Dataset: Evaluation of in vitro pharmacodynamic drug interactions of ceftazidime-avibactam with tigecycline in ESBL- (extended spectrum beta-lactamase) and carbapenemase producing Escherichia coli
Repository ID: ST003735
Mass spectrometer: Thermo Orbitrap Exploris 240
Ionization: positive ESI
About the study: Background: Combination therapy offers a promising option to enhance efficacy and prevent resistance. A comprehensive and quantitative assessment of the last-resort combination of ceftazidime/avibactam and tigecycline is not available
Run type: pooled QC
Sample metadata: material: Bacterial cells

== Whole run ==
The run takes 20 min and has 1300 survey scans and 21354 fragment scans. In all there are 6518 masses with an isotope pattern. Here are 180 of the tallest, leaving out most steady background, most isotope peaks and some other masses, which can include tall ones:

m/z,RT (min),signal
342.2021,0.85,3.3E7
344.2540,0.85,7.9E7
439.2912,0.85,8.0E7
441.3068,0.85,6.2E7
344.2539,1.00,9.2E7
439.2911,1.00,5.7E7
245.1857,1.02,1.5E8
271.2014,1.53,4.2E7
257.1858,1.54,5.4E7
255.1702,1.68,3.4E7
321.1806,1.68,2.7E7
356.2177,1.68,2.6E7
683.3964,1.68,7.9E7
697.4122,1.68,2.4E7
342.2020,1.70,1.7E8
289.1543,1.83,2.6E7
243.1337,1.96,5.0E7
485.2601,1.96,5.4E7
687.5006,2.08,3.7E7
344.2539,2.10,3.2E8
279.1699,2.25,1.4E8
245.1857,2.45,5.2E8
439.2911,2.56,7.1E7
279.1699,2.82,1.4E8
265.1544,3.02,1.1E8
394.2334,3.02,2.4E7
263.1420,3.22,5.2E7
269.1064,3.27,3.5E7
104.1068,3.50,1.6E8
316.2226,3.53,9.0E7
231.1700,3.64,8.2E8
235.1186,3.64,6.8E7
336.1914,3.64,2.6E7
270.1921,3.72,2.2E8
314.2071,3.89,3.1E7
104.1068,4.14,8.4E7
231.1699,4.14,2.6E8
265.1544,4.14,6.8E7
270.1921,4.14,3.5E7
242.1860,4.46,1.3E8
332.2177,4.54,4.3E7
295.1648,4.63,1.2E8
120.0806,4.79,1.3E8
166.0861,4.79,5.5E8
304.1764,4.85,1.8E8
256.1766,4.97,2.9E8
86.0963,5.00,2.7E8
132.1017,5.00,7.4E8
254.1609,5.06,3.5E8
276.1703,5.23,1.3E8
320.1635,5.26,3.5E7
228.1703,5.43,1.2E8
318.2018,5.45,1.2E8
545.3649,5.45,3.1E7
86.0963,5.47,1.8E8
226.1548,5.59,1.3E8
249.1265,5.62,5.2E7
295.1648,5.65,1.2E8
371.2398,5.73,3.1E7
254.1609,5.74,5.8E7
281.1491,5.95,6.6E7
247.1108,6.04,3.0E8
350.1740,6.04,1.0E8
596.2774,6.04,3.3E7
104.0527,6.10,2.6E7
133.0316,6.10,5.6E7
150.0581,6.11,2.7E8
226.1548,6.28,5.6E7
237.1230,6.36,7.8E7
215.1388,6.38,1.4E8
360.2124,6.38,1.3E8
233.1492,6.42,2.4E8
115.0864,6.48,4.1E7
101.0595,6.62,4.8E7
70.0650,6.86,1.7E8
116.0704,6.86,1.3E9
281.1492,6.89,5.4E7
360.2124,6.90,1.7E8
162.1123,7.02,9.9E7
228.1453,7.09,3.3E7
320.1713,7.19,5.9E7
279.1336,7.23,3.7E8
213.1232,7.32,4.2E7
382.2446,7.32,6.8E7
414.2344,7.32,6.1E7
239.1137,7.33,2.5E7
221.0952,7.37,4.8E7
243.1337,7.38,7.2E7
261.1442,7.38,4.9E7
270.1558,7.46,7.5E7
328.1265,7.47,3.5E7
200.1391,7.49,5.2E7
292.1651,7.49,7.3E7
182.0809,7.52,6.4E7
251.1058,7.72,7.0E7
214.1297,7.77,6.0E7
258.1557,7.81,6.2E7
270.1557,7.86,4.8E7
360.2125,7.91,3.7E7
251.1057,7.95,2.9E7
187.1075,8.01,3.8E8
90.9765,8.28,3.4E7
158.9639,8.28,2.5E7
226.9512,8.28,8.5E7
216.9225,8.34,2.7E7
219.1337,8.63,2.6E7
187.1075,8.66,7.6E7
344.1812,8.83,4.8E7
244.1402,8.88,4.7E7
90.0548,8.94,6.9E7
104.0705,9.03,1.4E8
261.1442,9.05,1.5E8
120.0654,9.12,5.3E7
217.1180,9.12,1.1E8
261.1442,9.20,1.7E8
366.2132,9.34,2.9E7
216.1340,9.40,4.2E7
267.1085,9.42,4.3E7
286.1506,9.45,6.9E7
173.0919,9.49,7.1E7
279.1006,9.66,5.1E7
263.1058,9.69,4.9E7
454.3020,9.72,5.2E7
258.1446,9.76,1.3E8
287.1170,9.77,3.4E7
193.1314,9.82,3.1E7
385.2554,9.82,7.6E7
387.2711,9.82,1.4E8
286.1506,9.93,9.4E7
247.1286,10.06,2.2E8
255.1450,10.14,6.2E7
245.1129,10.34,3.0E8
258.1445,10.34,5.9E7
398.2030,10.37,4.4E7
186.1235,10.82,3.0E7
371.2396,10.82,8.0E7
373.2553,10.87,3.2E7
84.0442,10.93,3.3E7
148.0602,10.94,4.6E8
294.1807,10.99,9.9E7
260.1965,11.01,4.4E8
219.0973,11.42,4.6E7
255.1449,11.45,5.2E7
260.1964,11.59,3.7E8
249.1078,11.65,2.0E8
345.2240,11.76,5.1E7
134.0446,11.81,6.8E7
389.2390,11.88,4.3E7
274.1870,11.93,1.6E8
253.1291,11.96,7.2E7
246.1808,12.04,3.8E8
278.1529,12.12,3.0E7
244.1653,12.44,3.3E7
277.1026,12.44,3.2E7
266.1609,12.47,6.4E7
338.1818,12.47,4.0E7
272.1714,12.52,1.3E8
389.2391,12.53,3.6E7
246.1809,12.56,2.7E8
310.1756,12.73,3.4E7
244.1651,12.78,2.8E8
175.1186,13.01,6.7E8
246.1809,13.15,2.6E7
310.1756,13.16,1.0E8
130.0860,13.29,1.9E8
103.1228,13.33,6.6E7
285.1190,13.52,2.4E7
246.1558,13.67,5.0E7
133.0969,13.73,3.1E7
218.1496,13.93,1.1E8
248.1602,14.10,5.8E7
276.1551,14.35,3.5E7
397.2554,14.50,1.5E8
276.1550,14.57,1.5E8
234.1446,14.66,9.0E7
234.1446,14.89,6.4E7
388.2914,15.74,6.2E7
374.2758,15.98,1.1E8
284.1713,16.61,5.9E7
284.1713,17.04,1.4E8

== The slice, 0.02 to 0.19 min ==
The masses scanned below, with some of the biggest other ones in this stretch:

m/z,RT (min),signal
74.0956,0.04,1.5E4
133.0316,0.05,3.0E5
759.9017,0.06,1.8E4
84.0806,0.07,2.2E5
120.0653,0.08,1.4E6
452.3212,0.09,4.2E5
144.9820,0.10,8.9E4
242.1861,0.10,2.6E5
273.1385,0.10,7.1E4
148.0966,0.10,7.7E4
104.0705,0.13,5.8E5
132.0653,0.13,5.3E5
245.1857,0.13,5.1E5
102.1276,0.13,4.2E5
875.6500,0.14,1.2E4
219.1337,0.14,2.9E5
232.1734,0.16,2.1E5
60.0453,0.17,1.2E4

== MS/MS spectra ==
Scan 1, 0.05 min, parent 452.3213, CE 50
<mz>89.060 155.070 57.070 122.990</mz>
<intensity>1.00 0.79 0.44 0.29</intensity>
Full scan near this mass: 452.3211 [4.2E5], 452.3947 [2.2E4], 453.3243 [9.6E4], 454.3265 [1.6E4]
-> [M+NH4]+ of C22H42O8; a weak lead is Bis[2-(2-butoxyethoxy)ethyl] hexandioate, CCCCOCCOCCOC(=O)CCCCC(=O)OCCOCCOCCCC or something close to it. (p = 0.59).
Candidates for C22H42O8 [M+NH4]+, with the chance of each: Bis[2-(2-butoxyethoxy)ethyl] hexandioate, CCCCOCCOCCOC(=O)CCCCC(=O)OCCOCCOCCCC: 0.30; other: 0.70
Assigned peaks: 155.070 = C8H11O3+; 89.060 = C4H9O2+; 57.070 = C4H9+

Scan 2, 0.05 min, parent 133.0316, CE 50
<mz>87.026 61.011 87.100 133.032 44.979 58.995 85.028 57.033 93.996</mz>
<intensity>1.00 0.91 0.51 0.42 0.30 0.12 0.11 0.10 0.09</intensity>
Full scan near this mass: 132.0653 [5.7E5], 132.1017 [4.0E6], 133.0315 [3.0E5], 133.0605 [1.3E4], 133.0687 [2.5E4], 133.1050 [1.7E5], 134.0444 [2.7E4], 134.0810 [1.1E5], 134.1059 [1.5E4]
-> C5H9O2S+; most likely C5H8O2S as [M+H]+. No structure assigned. (p = 0.72).
Candidates for C5H8O2S [M+H]+, with the chance of each: 3-methylsulfanyloxolan-2-one, CSC1CCOC1=O: 0.19; other: 0.81
Assigned peaks: 133.032 = precursor; 87.026 = C4H7S+ loss of CH2O2; 85.028 = C4H5O2+ loss of CH4S; 61.011 = C2H5S+ loss of C3H4O2; 58.995 = C2H3S+ loss of C3H6O2; 57.033 = C3H5O+ loss of C2H4OS; 44.979 = CHS+ loss of C4H8O2

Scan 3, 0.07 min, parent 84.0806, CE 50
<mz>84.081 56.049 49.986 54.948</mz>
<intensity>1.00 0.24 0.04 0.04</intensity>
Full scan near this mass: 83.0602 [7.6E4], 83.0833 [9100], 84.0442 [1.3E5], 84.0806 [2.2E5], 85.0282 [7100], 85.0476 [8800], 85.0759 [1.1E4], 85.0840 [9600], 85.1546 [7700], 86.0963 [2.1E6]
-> C5H10N+; most likely C5H9N as [M+H]+. No structure assigned. (p = 0.84).
Candidates for C5H9N [M+H]+, with the chance of each: 2-Methylbutyronitrile, CCC(C)C#N: 0.14; other: 0.86
Assigned peaks: 84.081 = precursor; 56.049 = C3H6N+ loss of C2H4

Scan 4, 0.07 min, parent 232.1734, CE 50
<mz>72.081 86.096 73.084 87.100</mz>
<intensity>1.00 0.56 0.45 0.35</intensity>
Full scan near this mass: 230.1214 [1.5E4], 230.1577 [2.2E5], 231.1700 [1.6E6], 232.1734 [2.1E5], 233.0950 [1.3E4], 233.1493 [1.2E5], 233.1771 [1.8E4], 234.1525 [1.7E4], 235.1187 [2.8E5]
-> [M+H]+ of C11H22N2O3; a weak lead is ValylIsoleucine, CCC(C)C(NC(=O)C(N)C(C)C)C(=O)O or something close to it. The selected precursor is its M+1 isotope peak. (p = 0.51)

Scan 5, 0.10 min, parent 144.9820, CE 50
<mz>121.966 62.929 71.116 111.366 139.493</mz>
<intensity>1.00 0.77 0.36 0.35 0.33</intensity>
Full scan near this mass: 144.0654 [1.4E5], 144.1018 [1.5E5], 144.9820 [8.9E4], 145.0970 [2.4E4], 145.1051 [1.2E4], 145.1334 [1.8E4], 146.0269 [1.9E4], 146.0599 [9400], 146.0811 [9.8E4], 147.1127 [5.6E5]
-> Reads as inorganic or metal-containing ion. (p = 0.80)

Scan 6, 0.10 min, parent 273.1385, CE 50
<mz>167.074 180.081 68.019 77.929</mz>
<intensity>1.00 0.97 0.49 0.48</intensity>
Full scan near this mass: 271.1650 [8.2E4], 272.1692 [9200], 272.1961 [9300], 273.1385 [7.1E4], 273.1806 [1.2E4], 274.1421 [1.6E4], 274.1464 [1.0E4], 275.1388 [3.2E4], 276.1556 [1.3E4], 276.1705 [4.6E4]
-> Ion formula C19H17N2+; adduct and structure open. This scan alone may not settle the call.

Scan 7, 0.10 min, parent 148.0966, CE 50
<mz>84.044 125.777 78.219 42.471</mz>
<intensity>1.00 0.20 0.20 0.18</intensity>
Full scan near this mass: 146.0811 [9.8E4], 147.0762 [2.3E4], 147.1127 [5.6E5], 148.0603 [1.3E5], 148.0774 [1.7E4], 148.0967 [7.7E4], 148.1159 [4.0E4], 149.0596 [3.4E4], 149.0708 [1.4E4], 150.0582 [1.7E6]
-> Ion formula C6H14NO3+; adduct and structure open. This scan alone may not settle the call. (p = 0.97) The spectrum may be mixed.
Assigned peaks: 84.044 = C4H6NO+

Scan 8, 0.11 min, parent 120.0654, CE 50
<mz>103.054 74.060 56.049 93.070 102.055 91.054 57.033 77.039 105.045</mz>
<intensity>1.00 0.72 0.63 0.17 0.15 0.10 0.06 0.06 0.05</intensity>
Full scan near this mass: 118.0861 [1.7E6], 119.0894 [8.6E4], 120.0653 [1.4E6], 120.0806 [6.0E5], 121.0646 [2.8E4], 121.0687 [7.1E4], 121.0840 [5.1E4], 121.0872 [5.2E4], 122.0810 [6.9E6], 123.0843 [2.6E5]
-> Ion formula C4H10NO3+; adduct and structure open. (p = 1.00).
Assigned peaks: 102.055 = C4H8NO2+ loss of H2O; 74.060 = C3H8NO+ loss of CH2O2; 57.033 = C3H5O+ loss of CH5NO2; 56.049 = C3H6N+ loss of CH2O2 + H2O

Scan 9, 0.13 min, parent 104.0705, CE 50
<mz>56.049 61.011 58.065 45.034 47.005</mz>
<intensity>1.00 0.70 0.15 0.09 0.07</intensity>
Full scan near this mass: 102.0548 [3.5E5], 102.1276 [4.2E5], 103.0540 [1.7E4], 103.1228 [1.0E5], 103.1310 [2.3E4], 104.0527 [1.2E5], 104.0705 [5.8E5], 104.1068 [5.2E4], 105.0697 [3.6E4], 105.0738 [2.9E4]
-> C4H10NO2+; most likely C4H9NO2 as [M+H]+. No structure assigned. (p = 0.85).
Candidates for C4H9NO2 [M+H]+, with the chance of each: (3-aminooxetan-3-yl)methanol, NC1(CO)COC1: 0.11; other: 0.89
Assigned peaks: 58.065 = C3H8N+ loss of CH2O2; 56.049 = C3H6N+ loss of CH4O2; 45.034 = C2H5O+ loss of C2H5NO

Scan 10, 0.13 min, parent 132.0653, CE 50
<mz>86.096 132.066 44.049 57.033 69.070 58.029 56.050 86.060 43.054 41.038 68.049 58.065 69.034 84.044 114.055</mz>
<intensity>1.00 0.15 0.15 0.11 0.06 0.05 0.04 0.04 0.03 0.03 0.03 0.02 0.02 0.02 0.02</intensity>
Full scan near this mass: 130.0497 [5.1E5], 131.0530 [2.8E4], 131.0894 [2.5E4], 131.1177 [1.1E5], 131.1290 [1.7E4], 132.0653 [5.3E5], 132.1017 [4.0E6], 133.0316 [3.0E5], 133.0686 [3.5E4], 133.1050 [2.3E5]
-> Ion formula C5H10NO3+; adduct and structure open. Some main peaks are unassigned, so the spectrum may be mixed. The spectrum may be mixed.

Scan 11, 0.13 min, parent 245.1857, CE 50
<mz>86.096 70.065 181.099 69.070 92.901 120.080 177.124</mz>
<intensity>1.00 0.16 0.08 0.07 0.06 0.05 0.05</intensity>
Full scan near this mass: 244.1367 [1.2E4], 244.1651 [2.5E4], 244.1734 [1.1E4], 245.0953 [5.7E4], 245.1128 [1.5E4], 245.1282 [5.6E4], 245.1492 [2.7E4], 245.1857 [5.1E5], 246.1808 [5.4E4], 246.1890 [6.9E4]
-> [M+H]+ of C12H24N2O3; a weak lead is H-Leu-Ile-OH, CCC(C)C(NC(=O)C(N)CC(C)C)C(=O)O or something close to it. (p = 0.57).
Assigned peaks: 177.124 = C7H17N2O3+ loss of C5H8; 120.080 = C8H10N+; 86.096 = C5H12N+; 70.065 = C4H8N+; 69.070 = C5H9+

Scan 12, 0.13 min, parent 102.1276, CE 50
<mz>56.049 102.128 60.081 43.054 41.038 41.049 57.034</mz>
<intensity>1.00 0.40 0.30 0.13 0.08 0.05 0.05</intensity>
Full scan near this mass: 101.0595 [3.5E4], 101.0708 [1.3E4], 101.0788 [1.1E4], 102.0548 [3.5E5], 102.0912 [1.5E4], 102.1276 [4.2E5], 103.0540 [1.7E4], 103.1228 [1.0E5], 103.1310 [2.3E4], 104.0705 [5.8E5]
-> Ion formula C6H16N+; adduct and structure open.

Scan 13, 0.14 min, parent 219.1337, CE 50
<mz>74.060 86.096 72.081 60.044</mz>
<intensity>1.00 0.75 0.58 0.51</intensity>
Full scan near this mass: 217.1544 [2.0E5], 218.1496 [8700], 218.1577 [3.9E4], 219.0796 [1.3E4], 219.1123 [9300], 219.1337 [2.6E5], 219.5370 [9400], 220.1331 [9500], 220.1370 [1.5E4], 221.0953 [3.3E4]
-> C9H19N2O4+; most likely C9H18N2O4 as [M+H]+. No structure assigned. (p = 0.80).
Assigned peaks: 86.096 = C5H12N+; 74.060 = C3H8NO+; 72.081 = C4H10N+; 60.044 = C2H6NO+

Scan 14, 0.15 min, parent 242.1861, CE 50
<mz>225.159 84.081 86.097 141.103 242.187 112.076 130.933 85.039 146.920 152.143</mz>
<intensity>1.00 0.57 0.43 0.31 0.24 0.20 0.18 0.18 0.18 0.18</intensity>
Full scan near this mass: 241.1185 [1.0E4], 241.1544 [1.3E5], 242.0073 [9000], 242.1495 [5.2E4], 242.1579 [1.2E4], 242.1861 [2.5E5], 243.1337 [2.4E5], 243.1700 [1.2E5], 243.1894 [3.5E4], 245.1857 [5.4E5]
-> C12H24N3O2+; most likely C12H23N3O2 as [M+H]+. No structure assigned. (p = 0.76).
Assigned peaks: 242.187 = precursor; 225.159 = C12H21N2O2+ loss of NH3; 152.143 = C10H18N+ loss of C2H6N2O2; 141.103 = C7H13N2O+; 112.076 = C6H10NO+; 86.097 = C5H12N+; 85.039 = C3H5N2O+; 84.081 = C5H10N+

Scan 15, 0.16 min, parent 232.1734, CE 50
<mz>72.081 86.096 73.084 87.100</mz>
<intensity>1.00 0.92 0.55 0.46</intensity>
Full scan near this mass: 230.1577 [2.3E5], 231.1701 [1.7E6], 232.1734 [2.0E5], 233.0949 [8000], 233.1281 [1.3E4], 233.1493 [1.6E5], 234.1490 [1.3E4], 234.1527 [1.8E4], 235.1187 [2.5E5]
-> [M+H]+ of C11H22N2O3; a weak lead is ValylIsoleucine, CCC(C)C(NC(=O)C(N)C(C)C)C(=O)O or something close to it. The selected precursor is its M+1 isotope peak. (p = 0.51)

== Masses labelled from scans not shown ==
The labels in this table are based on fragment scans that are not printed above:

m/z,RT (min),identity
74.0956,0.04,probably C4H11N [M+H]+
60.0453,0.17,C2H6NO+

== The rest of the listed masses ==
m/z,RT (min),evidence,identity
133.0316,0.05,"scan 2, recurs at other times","probably C5H8O2S [M+H]+ (perhaps background, or a peak's tail)"
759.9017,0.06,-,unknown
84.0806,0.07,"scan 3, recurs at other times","probably C5H9N [M+H]+ (perhaps background, or a peak's tail)"
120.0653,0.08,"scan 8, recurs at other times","C4H10NO3+ (perhaps background, or a peak's tail)"
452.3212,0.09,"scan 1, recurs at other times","tentatively Bis[2-(2-butoxyethoxy)ethyl] hexandioate or an isomer, C22H42O8 [M+NH4]+, usually a lab contaminant (perhaps background, or a peak's tail)"
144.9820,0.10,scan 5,probably an inorganic or metal-containing ion
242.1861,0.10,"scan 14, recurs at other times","probably C12H23N3O2 [M+H]+ (perhaps background, or a peak's tail)"
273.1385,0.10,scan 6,probably C19H17N2+
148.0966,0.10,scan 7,probably C6H14NO3+ (the spectrum may be mixed)
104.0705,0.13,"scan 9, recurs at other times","probably C4H9NO2 [M+H]+ (perhaps background, or a peak's tail)"
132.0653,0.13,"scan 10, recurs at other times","probably C5H10NO3+ (the spectrum may be mixed) (perhaps background, or a peak's tail)"
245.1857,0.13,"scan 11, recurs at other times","tentatively H-Leu-Ile-OH or an isomer, C12H24N2O3 [M+H]+ (perhaps background, or a peak's tail)"
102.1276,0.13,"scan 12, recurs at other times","probably C6H16N+ (perhaps background, or a peak's tail)"
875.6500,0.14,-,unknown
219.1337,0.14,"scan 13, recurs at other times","probably C9H18N2O4 [M+H]+ (perhaps background, or a peak's tail)"
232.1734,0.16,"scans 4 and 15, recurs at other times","perhaps an isotope peak of C11H23N2O3+ (perhaps background, or a peak's tail)"